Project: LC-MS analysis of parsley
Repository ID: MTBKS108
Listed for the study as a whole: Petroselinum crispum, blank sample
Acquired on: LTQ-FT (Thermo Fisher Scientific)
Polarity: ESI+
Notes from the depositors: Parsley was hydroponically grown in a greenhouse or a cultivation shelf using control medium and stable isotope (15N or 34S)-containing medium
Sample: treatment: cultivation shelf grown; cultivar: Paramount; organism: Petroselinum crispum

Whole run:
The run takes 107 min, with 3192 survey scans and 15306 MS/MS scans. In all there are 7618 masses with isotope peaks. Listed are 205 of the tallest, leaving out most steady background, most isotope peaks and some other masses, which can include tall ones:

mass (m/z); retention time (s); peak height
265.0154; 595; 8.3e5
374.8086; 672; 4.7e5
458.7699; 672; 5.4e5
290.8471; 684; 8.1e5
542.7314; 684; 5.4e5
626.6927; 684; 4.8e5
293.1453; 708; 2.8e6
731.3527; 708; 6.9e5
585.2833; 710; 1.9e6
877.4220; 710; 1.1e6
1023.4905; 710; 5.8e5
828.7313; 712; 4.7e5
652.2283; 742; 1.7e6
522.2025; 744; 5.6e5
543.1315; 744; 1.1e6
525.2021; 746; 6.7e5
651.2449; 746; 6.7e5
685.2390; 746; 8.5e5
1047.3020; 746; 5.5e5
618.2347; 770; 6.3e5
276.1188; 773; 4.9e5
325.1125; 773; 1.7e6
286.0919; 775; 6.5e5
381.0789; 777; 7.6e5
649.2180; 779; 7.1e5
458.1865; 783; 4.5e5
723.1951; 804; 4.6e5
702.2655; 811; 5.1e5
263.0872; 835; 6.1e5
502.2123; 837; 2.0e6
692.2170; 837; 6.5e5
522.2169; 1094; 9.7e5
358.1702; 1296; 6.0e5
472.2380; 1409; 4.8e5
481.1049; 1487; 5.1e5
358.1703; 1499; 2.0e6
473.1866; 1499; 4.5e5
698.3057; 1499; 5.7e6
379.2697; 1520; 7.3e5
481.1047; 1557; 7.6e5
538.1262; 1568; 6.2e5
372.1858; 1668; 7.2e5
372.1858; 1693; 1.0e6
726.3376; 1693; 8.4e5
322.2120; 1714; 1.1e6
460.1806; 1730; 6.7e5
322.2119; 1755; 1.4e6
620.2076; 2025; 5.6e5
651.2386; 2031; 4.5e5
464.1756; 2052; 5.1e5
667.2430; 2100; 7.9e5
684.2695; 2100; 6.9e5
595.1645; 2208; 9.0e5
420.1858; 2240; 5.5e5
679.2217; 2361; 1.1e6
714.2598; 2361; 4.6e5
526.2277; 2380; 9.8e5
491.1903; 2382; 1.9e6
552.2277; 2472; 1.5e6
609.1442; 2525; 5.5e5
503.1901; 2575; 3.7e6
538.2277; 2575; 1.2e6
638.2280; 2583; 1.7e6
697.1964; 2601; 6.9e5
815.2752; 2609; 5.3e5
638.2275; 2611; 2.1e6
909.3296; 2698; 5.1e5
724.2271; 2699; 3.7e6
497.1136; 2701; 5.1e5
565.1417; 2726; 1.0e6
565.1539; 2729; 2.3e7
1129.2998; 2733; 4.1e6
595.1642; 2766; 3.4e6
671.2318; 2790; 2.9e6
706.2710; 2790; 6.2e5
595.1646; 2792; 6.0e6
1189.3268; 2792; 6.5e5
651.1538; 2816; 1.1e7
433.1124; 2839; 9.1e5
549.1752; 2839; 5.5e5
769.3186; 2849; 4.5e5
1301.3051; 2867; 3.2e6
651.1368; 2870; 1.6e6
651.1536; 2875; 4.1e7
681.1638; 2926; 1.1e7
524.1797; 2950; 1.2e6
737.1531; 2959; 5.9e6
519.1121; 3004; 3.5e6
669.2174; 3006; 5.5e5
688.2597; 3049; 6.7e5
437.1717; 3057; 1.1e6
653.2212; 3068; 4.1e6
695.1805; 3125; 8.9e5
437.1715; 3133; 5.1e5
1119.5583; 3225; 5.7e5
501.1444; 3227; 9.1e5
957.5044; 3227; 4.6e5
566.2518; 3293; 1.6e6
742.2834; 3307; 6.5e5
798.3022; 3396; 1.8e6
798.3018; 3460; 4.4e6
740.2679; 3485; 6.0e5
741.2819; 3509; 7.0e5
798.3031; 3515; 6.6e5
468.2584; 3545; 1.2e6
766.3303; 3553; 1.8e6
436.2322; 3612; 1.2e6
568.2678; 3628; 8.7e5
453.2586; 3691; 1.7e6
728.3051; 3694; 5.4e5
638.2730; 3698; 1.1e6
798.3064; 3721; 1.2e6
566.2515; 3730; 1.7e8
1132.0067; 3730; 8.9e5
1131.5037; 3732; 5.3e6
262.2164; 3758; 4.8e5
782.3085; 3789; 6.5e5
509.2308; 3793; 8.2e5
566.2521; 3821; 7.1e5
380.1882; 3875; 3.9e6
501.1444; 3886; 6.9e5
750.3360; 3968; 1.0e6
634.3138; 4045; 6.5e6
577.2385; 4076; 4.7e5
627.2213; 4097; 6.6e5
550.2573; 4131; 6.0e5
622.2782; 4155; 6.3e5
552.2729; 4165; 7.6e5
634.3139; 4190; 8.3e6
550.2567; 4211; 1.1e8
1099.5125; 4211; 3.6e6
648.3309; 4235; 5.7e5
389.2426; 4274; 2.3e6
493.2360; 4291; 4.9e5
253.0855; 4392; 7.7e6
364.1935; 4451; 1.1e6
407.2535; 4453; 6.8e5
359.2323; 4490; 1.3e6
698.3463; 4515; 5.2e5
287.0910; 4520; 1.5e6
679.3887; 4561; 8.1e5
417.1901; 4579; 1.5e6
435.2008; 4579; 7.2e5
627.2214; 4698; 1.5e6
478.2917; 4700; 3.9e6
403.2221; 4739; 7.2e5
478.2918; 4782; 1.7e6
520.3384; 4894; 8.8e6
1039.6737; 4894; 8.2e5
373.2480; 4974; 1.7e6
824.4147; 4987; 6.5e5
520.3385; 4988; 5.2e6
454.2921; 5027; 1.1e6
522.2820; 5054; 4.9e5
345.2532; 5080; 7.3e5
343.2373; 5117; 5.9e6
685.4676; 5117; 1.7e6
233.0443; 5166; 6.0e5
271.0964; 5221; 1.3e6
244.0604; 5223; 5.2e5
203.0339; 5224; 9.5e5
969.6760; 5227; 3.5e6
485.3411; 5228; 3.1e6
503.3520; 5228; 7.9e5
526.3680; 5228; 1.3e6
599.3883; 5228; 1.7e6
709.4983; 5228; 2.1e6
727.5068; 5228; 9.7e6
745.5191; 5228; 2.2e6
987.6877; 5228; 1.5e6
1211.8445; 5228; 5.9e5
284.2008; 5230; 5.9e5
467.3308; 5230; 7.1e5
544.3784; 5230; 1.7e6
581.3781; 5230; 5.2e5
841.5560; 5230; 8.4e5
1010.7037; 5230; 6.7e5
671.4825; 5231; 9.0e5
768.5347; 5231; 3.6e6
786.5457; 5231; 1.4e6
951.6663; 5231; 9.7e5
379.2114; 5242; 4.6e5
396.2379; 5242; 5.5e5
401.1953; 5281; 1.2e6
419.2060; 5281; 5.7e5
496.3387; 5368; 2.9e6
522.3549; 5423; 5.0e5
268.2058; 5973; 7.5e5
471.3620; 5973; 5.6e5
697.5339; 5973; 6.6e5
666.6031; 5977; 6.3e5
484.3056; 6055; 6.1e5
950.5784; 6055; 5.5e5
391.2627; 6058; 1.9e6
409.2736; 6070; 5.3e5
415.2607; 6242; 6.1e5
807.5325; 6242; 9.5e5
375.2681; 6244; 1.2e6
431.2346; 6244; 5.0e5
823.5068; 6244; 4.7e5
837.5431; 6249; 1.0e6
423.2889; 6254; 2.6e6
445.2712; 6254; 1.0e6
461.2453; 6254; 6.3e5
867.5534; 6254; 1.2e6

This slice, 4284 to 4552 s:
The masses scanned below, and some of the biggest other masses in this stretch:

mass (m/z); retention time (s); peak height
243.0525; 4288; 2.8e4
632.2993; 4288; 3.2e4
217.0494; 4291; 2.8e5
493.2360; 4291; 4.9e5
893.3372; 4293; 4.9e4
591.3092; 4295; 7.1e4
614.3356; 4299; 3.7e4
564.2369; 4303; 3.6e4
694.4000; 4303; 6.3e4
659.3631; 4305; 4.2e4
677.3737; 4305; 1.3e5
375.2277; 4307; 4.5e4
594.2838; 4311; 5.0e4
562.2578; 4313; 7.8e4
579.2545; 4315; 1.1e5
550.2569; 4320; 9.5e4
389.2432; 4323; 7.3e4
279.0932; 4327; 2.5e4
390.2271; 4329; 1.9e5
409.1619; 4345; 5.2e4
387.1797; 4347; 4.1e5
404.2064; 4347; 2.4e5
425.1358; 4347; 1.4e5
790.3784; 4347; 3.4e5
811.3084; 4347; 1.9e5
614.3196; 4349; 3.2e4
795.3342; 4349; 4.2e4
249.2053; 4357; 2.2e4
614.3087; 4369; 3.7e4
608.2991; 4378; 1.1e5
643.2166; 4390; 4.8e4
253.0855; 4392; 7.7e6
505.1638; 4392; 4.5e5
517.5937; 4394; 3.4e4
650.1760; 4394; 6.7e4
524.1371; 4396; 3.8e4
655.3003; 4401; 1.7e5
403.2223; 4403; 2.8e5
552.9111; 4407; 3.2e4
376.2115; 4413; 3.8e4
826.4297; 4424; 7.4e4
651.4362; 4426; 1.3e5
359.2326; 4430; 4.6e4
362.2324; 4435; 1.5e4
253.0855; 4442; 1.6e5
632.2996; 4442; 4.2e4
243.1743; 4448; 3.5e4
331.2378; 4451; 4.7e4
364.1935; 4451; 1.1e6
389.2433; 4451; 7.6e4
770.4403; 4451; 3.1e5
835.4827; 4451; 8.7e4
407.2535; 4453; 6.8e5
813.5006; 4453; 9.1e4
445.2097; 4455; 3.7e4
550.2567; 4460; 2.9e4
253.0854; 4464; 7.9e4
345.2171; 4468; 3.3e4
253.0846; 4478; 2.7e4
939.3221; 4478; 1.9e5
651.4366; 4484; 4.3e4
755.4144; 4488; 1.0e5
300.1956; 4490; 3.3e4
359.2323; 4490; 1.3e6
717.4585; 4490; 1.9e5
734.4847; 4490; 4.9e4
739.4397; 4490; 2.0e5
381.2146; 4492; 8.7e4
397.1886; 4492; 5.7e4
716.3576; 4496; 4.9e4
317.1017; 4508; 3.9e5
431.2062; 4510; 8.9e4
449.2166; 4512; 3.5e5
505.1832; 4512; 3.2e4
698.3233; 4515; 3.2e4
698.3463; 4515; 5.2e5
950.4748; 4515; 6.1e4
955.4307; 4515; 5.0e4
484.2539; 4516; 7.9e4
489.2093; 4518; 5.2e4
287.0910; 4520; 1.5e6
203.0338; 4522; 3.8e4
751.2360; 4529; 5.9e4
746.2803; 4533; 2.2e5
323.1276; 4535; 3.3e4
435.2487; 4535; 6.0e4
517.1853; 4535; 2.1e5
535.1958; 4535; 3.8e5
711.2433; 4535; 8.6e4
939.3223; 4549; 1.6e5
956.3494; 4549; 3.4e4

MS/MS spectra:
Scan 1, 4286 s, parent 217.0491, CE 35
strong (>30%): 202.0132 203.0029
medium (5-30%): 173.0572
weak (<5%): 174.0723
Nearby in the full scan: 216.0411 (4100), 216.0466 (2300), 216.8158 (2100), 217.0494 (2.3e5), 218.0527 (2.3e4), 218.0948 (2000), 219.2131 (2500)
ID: Ion formula probably C12H9O4+. This scan alone may not settle the call. Some main peaks are unassigned, so the spectrum may be mixed.

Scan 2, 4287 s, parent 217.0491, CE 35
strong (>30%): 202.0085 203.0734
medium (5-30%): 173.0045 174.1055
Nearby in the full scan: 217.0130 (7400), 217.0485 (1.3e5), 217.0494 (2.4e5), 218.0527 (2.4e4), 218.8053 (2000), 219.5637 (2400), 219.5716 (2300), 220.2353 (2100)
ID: Ion formula probably C12H9O4+. This scan alone may not settle the call. Some main peaks are unassigned, so the spectrum may be mixed.

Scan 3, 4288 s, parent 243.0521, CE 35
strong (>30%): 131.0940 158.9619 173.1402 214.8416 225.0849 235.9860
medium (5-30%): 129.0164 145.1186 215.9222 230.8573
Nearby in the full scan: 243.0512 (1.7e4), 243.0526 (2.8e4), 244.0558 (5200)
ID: No confident match or formula.

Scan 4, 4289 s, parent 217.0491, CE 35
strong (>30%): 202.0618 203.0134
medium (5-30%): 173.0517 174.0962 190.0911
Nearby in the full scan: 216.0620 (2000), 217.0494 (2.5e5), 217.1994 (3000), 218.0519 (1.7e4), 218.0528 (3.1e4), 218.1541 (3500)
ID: Ion formula probably C12H9O4+. This scan alone may not settle the call. Some main peaks are unassigned, so the spectrum may be mixed.

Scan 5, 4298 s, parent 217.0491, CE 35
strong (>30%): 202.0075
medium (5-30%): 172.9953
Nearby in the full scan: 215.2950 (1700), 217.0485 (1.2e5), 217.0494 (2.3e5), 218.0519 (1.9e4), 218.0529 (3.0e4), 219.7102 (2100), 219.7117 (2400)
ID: Ion formula probably C12H9O4+. This scan alone may not settle the call. Some main peaks are unassigned, so the spectrum may be mixed.

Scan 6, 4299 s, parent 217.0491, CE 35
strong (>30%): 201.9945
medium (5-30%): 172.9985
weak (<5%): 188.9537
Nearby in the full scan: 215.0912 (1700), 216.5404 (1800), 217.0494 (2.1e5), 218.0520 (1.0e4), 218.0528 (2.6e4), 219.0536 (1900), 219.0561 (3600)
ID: Ion formula probably C12H9O4+. This scan alone may not settle the call. Some main peaks are unassigned, so the spectrum may be mixed.

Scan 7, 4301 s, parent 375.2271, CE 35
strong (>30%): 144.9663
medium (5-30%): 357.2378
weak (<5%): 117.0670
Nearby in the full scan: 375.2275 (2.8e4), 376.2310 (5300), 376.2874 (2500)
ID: Candidate ion formulas, none certain: C17H37NaO5P+, score 0.08.

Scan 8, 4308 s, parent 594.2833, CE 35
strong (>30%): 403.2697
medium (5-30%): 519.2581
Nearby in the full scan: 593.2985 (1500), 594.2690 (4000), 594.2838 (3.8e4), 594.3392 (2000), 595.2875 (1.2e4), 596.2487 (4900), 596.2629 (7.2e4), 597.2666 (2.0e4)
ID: Candidate ion formulas, none certain: C29H44N3O8S+, score 0.09.

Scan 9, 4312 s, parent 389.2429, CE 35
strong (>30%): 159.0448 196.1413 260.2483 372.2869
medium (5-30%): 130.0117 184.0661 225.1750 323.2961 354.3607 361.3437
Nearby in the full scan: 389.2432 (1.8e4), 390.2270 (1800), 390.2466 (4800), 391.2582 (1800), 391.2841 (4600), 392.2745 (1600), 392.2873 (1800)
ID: Ion formula probably C22H33N2O4+. This ion alone may not settle the call. Some main peaks are unassigned, so the spectrum may be mixed.

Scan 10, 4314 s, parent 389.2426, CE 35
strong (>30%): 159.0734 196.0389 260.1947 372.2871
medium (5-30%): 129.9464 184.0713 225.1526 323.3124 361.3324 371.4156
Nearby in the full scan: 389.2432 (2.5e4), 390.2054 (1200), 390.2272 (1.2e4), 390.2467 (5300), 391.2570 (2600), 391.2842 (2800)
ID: Ion formula probably C22H33N2O4+. This ion alone may not settle the call. Some main peaks are unassigned, so the spectrum may be mixed.

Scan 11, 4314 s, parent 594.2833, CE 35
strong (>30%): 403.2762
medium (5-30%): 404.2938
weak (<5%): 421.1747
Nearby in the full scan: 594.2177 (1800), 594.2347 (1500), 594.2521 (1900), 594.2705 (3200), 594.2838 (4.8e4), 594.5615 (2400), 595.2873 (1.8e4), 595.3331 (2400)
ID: Candidate ion formulas, none certain: C30H45NO9P+, score 0.29.

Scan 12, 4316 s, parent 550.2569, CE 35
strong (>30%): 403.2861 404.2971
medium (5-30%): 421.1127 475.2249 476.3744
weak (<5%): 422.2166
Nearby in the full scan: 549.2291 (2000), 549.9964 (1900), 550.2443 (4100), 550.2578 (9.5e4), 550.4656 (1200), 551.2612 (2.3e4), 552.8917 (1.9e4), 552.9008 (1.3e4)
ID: Candidate ion formulas, none certain: C23H46NNaO8PS+, score 0.10.

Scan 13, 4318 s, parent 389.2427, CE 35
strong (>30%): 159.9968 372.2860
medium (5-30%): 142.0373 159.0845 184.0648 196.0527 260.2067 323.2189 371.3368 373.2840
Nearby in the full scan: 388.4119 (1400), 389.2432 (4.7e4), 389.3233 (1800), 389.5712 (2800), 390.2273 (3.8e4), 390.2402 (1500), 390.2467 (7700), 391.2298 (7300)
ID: Ion formula probably C22H33N2O4+. This ion alone may not settle the call. Some main peaks are unassigned, so the spectrum may be mixed.

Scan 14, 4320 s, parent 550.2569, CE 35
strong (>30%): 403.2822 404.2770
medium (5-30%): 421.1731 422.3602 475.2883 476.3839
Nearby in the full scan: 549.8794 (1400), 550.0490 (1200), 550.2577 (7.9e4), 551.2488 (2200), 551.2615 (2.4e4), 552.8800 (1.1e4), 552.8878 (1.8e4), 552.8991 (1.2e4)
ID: No annotation.

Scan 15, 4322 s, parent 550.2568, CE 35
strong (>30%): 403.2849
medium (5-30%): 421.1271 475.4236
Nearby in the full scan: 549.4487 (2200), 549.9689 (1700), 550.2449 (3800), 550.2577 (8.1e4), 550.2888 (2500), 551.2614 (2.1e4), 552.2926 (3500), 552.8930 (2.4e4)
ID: Candidate ion formulas, none certain: C28H41NO8P+, score 0.25.

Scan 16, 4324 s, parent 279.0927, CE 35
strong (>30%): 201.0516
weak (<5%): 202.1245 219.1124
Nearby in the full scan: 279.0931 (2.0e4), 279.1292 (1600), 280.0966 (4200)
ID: Ion formula probably C18H16OP+. Some main peaks are unassigned, so the spectrum may be mixed.

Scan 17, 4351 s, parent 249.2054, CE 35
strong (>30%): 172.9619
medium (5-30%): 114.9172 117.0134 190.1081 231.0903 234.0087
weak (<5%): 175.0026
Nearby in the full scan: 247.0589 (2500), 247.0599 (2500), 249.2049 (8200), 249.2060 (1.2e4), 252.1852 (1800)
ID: Likely inorganic or metal-containing ion. This scan alone may not settle the call.

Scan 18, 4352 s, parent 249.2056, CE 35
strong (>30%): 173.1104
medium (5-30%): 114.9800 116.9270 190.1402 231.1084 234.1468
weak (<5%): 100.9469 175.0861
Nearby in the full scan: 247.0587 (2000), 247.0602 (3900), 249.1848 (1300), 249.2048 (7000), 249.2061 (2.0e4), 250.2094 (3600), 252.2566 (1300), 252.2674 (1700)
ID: Likely inorganic or metal-containing ion. This scan alone may not settle the call.

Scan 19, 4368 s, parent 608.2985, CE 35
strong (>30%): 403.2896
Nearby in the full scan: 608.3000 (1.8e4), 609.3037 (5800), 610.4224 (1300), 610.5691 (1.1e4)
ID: Candidate ion formulas, none certain: C36H44F2NO3S+, score 0.16.

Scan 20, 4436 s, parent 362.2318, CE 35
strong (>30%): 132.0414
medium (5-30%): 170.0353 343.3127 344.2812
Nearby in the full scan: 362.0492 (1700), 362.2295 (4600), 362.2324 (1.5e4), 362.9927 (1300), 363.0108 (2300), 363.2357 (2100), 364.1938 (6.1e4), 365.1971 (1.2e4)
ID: Candidate ion formulas, none certain: C21H32NO4+, score 0.42.

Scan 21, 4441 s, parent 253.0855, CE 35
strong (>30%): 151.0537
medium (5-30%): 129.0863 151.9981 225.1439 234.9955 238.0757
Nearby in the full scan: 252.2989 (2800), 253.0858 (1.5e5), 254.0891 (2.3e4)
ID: Candidate ion formulas, none certain: C16H13O3+, score 0.38.

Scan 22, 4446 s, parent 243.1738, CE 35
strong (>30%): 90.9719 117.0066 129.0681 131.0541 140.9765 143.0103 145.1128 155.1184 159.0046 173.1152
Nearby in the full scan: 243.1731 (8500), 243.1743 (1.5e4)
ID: No annotation.

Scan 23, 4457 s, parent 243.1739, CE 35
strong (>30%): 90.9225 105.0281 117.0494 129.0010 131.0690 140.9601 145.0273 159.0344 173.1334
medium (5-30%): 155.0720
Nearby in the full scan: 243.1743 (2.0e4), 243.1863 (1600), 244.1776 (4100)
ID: Not annotated.

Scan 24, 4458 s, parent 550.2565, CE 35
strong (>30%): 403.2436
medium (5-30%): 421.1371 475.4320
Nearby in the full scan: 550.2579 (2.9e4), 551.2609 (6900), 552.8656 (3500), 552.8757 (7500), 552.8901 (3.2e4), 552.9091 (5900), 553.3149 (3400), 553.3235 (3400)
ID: Candidate ion formulas, none certain: C33H38F2NO2S+, score 0.12.

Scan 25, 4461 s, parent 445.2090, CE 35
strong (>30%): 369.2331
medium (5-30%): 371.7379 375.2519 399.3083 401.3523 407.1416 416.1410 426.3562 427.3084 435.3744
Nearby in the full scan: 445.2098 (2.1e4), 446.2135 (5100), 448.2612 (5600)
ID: Candidate ion formulas, none certain: C28H30FN2S+, score 0.10.

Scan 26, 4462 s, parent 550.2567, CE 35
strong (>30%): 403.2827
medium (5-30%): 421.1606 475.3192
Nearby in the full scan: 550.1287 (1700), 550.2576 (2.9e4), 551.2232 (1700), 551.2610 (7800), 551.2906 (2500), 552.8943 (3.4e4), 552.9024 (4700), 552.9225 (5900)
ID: Unassigned.

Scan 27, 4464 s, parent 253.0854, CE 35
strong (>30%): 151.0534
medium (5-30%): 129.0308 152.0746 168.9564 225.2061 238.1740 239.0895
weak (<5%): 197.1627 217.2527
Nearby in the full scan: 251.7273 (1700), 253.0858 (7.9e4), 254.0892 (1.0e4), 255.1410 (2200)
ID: Ion formula probably C16H13O3+. This scan alone may not settle the call.
Annotated peaks: 151.0534: C12H7+ (loss of C4H6O3)

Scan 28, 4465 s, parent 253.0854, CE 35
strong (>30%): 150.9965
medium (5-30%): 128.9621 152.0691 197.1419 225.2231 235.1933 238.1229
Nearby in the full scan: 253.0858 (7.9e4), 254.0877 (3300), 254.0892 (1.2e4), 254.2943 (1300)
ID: Ion formula probably C16H13O3+. This scan alone may not settle the call. Some main peaks are unassigned, so the spectrum may be mixed.

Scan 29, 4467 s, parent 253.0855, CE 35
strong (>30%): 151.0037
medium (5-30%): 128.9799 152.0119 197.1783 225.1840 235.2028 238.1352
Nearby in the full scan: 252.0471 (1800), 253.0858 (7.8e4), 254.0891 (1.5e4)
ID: Ion formula probably C16H13O3+. This scan alone may not settle the call. Some main peaks are unassigned, so the spectrum may be mixed.

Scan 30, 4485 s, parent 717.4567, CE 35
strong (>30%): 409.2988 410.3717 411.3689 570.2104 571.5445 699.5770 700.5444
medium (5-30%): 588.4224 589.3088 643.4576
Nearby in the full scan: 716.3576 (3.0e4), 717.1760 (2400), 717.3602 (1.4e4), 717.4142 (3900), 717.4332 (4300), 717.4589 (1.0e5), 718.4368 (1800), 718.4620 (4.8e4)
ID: Ion formula probably C41H65O10+. Some main peaks are unassigned, so the spectrum may be mixed.

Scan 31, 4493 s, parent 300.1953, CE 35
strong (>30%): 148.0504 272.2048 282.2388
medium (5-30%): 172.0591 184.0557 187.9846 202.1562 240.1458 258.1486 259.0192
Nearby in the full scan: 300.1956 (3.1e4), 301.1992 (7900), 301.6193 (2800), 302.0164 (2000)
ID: Mass differences fit C3H6 to 258.1486.

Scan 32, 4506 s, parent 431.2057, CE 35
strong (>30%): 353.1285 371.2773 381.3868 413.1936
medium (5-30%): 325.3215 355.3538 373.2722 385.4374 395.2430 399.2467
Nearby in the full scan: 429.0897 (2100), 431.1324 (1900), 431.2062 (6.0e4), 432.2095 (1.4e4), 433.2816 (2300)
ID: Ion formula probably C24H31O7+. Some main peaks are unassigned, so the spectrum may be mixed.

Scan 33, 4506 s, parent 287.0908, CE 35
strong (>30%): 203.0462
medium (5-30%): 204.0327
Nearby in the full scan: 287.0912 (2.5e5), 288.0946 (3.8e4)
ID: Ion formula probably C16H15O5+. This scan alone may not settle the call. Some main peaks are unassigned, so the spectrum may be mixed.

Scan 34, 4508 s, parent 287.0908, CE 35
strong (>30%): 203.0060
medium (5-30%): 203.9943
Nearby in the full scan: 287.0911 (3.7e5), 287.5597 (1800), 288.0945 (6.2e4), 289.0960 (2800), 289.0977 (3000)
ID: Ion formula probably C16H15O5+. This scan alone may not settle the call. Some main peaks are unassigned, so the spectrum may be mixed.

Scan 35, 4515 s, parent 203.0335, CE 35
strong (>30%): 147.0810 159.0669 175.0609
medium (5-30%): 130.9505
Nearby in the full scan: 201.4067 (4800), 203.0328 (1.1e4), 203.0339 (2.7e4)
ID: Ion formula probably C11H7O4+. Possibly formed in the source. Some main peaks are unassigned, so the spectrum may be mixed.

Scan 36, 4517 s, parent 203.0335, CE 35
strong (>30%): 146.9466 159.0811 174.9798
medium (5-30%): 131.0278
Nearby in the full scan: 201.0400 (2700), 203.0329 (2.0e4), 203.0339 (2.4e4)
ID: Ion formula probably C11H7O4+. Possibly formed in the source. Some main peaks are unassigned, so the spectrum may be mixed.

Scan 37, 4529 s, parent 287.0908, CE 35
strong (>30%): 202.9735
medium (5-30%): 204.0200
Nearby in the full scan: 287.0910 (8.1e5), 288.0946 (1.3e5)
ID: Ion formula probably C16H15O5+. This scan alone may not settle the call. Some main peaks are unassigned, so the spectrum may be mixed.

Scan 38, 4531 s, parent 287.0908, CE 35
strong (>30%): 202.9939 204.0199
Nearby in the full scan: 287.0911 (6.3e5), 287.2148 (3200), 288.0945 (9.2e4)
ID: Ion formula probably C16H15O5+. This scan alone may not settle the call. Some main peaks are unassigned, so the spectrum may be mixed.

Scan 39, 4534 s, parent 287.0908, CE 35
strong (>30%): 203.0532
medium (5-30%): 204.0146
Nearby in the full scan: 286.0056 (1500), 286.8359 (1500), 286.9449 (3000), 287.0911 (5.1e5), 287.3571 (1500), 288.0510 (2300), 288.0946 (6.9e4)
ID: Ion formula probably C16H15O5+. This scan alone may not settle the call. Some main peaks are unassigned, so the spectrum may be mixed.

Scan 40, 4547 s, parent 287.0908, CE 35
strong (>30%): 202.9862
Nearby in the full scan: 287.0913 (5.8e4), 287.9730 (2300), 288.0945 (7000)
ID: Ion formula probably C16H15O5+. This scan alone may not settle the call. Some main peaks are unassigned, so the spectrum may be mixed.

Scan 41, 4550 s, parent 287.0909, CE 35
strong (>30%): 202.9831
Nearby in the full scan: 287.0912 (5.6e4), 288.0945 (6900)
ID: Ion formula probably C16H15O5+. This scan alone may not settle the call. Some main peaks are unassigned, so the spectrum may be mixed.

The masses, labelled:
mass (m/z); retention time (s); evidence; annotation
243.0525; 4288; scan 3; no label
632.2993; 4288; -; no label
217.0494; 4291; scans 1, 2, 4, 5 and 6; tentatively C12H9O4+ (the spectrum may be mixed)
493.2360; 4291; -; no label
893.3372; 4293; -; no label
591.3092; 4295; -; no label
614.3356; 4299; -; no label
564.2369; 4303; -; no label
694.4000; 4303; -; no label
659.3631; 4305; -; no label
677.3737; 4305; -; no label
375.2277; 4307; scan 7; no label
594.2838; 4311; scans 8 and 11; no label
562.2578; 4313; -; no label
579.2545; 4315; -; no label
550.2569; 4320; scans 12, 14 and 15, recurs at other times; no label (perhaps background, or a peak's tail)
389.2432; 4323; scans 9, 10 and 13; tentatively C22H33N2O4+ (the spectrum may be mixed)
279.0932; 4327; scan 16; tentatively C18H16OP+ (the spectrum may be mixed)
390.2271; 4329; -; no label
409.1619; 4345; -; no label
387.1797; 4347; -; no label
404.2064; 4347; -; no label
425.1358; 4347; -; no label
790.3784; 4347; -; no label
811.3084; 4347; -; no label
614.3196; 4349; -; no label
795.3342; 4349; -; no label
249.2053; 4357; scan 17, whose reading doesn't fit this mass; no label
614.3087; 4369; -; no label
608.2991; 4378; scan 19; no label
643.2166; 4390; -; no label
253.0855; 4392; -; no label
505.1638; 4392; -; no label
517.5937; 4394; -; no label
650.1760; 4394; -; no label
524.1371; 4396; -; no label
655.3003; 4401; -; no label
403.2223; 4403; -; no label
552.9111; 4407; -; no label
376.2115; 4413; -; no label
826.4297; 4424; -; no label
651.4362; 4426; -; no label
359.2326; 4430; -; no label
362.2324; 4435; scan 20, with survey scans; probably an isotope peak of 359.2326
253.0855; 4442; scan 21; no label
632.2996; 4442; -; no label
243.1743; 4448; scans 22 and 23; no label
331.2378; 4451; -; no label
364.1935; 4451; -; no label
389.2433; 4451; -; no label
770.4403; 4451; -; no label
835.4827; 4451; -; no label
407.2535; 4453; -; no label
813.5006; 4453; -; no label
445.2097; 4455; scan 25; no label
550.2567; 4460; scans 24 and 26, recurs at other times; no label (perhaps background, or a peak's tail)
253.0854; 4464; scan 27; tentatively C16H13O3+
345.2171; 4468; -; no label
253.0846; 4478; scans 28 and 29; tentatively C16H13O3+ (the spectrum may be mixed)
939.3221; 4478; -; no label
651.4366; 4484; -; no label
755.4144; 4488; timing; probably [M+K]+ of the molecule that gives 717.4585 (tentatively C41H64O10)
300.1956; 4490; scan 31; no label
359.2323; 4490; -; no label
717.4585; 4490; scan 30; tentatively C41H65O10+ (the spectrum may be mixed), which with 739.4397, 734.4847 and 755.4144 fits [M+H]+ of C41H64O10
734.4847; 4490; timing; probably [M+NH4]+ of the molecule that gives 717.4585 (tentatively C41H64O10)
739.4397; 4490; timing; probably [M+Na]+ of the molecule that gives 717.4585 (tentatively C41H64O10)
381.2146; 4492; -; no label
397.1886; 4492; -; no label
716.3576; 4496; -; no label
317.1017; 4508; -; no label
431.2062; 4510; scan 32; tentatively C24H31O7+ (the spectrum may be mixed)
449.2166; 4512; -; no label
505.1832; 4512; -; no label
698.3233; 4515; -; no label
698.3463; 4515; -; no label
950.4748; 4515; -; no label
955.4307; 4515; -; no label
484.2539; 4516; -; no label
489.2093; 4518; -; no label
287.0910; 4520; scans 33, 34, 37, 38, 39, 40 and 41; tentatively C16H15O5+ (the spectrum may be mixed)
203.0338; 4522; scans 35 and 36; tentatively C11H7O4+ (the spectrum may be mixed)
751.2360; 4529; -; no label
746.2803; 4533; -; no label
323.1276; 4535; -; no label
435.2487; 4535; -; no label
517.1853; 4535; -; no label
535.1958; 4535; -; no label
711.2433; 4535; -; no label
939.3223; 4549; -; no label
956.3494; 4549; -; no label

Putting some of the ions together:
- At 4490 s, 4 masses probably come from one molecule, C41H64O10: 717.4585 [M+H]+, 739.4397 [M+Na]+, 734.4847 [M+NH4]+ and 755.4144 [M+K]+.